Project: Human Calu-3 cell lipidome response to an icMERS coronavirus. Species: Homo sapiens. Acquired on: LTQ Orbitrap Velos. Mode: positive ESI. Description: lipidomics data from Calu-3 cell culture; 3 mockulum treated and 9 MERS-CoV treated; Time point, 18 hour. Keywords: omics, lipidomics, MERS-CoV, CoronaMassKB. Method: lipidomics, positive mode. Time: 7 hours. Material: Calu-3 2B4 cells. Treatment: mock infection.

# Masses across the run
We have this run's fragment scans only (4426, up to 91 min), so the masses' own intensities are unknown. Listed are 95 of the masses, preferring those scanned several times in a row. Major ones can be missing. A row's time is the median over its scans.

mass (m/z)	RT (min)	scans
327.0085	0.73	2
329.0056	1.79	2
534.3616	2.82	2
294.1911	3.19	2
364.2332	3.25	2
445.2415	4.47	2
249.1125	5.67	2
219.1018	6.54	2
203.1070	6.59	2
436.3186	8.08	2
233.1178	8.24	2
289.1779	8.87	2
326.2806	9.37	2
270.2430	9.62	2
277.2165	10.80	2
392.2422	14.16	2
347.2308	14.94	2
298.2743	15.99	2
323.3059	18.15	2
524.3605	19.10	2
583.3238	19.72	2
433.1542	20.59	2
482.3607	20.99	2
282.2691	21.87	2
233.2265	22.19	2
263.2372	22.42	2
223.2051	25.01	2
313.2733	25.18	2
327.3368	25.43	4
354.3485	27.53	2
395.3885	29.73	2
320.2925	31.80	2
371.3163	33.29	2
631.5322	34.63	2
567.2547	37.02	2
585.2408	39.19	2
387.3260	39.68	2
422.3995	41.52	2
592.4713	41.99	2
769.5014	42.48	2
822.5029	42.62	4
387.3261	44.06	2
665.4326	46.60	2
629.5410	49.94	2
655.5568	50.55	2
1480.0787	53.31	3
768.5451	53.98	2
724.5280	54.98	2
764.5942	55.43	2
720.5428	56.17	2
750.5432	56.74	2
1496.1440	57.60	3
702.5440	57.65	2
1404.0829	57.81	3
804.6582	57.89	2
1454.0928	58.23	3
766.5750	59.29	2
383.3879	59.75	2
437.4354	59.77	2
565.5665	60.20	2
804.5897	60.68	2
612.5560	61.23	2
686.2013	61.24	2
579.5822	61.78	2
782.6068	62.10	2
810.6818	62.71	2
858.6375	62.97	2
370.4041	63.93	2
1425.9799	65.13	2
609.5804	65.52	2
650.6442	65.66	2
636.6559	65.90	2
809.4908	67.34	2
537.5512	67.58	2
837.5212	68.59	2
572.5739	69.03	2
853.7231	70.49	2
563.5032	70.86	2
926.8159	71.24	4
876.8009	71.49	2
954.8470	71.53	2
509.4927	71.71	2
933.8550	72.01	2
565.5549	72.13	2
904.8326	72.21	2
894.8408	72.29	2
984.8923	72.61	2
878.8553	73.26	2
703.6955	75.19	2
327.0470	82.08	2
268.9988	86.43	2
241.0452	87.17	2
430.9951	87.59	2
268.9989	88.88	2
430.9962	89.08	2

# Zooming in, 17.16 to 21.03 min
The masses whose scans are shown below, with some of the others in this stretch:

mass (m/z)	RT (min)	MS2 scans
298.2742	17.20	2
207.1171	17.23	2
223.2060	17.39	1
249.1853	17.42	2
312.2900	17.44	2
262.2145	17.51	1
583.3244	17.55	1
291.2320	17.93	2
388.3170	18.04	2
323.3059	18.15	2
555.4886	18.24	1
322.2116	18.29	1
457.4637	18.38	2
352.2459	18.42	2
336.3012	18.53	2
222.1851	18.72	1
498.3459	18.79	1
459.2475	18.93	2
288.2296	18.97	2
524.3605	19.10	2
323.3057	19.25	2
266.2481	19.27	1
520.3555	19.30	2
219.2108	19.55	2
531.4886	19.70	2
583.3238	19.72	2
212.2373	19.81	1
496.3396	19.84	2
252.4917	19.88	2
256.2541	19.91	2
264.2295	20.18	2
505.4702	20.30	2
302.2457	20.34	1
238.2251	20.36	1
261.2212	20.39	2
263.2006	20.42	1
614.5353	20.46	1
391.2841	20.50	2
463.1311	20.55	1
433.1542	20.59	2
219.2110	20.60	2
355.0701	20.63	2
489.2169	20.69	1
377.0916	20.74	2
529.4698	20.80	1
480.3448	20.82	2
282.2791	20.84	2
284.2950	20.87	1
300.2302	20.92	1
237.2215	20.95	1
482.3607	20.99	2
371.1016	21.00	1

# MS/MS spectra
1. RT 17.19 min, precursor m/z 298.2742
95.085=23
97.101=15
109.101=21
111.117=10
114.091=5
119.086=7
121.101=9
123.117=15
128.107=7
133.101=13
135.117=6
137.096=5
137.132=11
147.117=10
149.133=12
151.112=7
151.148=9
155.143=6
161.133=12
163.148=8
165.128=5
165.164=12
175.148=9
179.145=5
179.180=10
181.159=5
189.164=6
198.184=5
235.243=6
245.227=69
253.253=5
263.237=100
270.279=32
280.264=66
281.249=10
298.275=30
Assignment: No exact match. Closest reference: FA 18:2 ([M+H]+ 281.2475), shifted by +17.0265 (+H3N). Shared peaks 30, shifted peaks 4. That gives C18H36NO2+. The scaffold is a hypothesis.
Annotated peaks: m/z 298.275 precursor; m/z 280.264 C18H34NO+ loss of H2O; m/z 263.237 C18H31O+ loss of H2O + NH3; m/z 245.227 C18H29+ loss of 2 H2O + NH3; m/z 181.159 C12H21O+; m/z 179.180 C13H23+; m/z 165.164 C12H21+; m/z 163.148 C12H19+; m/z 161.133 C12H17+; m/z 151.148 C11H19+; m/z 151.112 C10H15O+; m/z 149.133 C11H17+; m/z 147.117 C11H15+; m/z 137.132 C10H17+; m/z 137.096 C9H13O+; m/z 135.117 C10H15+; m/z 133.101 C10H13+; m/z 128.107 C7H14NO+; m/z 123.117 C9H15+; m/z 121.101 C9H13+; m/z 119.086 C9H11+; m/z 111.117 C8H15+; m/z 109.101 C8H13+; m/z 97.101 C7H13+; m/z 95.085 C7H11+

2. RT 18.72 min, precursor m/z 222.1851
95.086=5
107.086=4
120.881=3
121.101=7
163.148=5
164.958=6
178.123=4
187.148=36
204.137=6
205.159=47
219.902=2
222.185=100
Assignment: Ion formula C14H24NO+; adduct and structure open. Estimated probability 0.99.
Annotated peaks: m/z 222.185 precursor; m/z 205.159 C14H21O+ loss of NH3; m/z 187.148 C14H19+ loss of H2O + NH3; m/z 178.123 C11H16NO+ loss of C3H8; m/z 163.148 C12H19+ loss of C2H5NO; m/z 121.101 C9H13+; m/z 107.086 C8H11+; m/z 95.086 C7H11+

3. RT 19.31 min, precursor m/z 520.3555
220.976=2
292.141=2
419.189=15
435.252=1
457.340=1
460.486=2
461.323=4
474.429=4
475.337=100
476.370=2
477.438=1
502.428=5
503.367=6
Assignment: Ion formula probably C30H51NO4P+. This scan alone may not settle the call.

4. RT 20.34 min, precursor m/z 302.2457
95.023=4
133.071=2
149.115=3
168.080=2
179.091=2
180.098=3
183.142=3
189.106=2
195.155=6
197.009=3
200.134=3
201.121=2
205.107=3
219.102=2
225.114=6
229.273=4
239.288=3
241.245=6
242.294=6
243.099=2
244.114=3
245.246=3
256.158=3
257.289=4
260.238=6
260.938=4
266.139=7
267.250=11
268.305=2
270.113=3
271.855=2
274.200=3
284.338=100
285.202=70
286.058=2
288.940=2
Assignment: Ion formula C18H33NNaO+; adduct and structure open. Another ion of the same compound would help confirm this.

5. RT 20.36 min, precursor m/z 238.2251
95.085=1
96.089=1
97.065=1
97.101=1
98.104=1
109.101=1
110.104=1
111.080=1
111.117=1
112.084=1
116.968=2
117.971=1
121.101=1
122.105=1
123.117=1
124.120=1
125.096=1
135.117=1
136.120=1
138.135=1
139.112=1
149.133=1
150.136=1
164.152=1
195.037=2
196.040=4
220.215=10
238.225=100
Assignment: Ion formula probably C16H29O+. What was isolated is the M+1 isotope of that ion.

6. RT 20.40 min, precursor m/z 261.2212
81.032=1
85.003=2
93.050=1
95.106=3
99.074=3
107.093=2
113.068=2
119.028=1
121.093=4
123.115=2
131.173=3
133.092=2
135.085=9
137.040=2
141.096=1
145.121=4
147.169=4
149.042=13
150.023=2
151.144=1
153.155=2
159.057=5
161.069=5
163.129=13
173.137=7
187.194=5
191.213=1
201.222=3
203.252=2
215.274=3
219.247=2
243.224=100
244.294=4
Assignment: Ion formula C18H29O+; adduct and structure open. This scan alone may not settle the call. Some main peaks are unassigned, so the spectrum may be mixed.

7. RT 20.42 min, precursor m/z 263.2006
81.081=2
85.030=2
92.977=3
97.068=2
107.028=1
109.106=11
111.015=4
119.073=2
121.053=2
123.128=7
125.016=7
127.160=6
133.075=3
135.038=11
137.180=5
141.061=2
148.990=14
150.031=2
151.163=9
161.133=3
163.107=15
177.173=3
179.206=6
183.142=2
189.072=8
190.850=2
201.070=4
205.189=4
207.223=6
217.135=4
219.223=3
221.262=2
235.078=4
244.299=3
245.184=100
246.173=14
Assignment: Ion formula C17H27O2+; adduct and structure open. This scan alone may not settle the call. Some main peaks are unassigned, so the spectrum may be mixed.

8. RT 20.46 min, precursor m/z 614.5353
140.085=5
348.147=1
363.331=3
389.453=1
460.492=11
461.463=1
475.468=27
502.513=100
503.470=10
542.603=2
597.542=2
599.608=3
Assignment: Likely inorganic or metal-containing ion. This scan alone may not settle the call. Estimated probability 0.78.

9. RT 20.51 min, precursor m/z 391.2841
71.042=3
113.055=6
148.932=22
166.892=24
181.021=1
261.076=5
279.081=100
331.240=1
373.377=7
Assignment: Ion formula probably C24H39O4+. Some main peaks are unassigned, so the spectrum may be mixed.

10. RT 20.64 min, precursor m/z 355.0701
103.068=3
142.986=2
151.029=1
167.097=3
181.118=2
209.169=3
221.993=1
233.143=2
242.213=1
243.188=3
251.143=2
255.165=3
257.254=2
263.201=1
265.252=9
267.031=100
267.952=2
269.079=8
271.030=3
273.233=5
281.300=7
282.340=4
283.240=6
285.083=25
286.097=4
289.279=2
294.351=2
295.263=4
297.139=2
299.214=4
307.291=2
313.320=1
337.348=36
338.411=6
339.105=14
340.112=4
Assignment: Likely siloxane background ion. This scan alone may not settle the call. Estimated probability 0.93.

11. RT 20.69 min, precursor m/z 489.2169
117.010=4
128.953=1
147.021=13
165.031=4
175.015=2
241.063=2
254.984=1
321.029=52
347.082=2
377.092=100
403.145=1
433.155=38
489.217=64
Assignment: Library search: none. Ranked ion formulas (unconfirmed): C28H35NaO4P+, score 0.22. Neutral losses: C4H8 to 433.155.

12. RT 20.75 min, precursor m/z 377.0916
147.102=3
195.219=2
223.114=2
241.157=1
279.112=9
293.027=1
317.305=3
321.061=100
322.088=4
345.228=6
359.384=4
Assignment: Likely calcium adduct ion: CaC17H21O7+. This scan alone may not settle the call. Estimated probability 0.77.

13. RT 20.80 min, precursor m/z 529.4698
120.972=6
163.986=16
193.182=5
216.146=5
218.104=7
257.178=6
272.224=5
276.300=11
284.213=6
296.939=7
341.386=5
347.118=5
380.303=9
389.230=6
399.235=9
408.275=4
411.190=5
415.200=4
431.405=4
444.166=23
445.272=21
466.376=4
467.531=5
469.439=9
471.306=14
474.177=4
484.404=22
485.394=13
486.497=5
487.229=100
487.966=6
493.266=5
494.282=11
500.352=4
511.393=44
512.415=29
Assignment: Ion formula probably C32H62N2NaO2+. Another ion of the same compound would help confirm this. Some main peaks are unassigned, so the spectrum may be mixed.

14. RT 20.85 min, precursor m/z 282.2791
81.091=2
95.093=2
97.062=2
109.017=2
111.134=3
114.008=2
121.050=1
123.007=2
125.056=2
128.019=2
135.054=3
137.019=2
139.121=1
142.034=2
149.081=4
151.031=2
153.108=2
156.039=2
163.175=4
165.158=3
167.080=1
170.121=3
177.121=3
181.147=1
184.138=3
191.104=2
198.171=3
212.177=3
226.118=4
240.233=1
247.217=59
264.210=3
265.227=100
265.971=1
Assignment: Ion formula probably C18H36NO+. Some main peaks are unassigned, so the spectrum may be mixed.

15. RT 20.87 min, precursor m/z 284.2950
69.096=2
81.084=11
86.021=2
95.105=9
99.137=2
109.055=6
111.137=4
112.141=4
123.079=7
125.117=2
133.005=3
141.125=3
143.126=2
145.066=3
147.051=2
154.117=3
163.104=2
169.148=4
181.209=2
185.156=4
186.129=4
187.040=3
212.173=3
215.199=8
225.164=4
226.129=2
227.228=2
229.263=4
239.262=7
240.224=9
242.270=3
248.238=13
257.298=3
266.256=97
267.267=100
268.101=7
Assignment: Ion formula probably C18H38NO+.

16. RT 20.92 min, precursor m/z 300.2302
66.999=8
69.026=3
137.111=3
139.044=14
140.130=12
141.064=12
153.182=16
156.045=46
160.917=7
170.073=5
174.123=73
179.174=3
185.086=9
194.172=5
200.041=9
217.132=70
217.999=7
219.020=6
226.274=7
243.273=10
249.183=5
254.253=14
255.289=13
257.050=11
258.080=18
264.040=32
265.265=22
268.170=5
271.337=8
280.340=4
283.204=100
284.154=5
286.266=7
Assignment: Ion formula C18H31NNaO+; adduct and structure open. Another ion of the same compound would help confirm this.

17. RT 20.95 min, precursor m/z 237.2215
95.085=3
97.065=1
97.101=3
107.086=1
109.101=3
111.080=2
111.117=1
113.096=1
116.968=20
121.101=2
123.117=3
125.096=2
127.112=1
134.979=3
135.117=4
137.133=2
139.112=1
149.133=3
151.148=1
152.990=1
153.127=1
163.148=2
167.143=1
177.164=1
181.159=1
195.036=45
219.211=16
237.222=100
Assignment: Ion formula C16H29O+; adduct and structure open.

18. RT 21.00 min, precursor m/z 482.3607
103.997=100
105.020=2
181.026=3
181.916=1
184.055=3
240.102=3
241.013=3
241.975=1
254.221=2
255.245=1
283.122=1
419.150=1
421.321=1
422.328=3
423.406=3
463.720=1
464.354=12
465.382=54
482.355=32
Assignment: Ion formula C24H53NO6P+; adduct and structure open. This scan alone may not settle the call.

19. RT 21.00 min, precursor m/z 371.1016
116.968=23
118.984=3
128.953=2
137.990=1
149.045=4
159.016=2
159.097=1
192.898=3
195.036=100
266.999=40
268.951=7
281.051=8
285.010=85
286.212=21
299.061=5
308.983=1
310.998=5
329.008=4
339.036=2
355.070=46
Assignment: Likely siloxane background ion. Estimated probability 0.95.

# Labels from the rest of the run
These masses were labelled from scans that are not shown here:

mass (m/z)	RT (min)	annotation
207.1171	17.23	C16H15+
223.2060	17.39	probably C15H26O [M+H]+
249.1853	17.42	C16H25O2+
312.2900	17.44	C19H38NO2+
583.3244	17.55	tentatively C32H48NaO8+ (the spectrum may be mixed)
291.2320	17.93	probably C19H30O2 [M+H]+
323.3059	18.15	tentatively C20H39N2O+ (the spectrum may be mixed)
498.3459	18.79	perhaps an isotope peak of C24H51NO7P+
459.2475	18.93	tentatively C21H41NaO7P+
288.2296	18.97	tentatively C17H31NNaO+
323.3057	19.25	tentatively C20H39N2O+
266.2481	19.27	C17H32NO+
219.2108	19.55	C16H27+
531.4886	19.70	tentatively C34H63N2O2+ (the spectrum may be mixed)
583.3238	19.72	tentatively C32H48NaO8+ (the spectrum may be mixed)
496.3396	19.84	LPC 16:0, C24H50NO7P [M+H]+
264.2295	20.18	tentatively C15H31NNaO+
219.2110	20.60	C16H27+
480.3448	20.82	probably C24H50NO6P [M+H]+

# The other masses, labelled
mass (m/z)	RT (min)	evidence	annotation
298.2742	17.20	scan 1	C18H36NO2+
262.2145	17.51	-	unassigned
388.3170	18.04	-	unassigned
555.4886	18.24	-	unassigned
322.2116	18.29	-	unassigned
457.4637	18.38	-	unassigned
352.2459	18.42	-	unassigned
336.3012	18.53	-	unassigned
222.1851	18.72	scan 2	C14H24NO+
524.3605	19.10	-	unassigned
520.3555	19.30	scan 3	tentatively C30H51NO4P+
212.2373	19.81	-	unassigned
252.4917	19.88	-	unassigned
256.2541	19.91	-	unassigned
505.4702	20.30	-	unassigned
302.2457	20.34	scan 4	probably C18H33NNaO+
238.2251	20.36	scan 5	perhaps an isotope peak of C16H29O+
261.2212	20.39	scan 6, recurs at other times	probably C18H29O+ (the spectrum may be mixed) (perhaps background, or a peak's tail)
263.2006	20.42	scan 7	probably C17H27O2+ (the spectrum may be mixed)
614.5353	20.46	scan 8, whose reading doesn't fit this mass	unassigned
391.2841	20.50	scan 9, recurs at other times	tentatively C24H39O4+ (the spectrum may be mixed) (perhaps background, or a peak's tail)
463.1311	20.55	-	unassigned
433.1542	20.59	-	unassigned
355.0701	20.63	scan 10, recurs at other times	probably a siloxane background ion (perhaps background, or a peak's tail)
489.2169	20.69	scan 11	unassigned
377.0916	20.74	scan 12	probably a calcium adduct ion
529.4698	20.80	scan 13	tentatively C32H62N2NaO2+ (the spectrum may be mixed)
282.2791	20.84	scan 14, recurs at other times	tentatively C18H36NO+ (the spectrum may be mixed) (perhaps background, or a peak's tail)
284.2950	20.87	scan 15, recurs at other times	tentatively C18H38NO+ (perhaps background, or a peak's tail)
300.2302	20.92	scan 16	probably C18H31NNaO+
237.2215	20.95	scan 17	probably C16H29O+
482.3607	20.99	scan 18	probably C24H53NO6P+
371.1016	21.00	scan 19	probably a siloxane background ion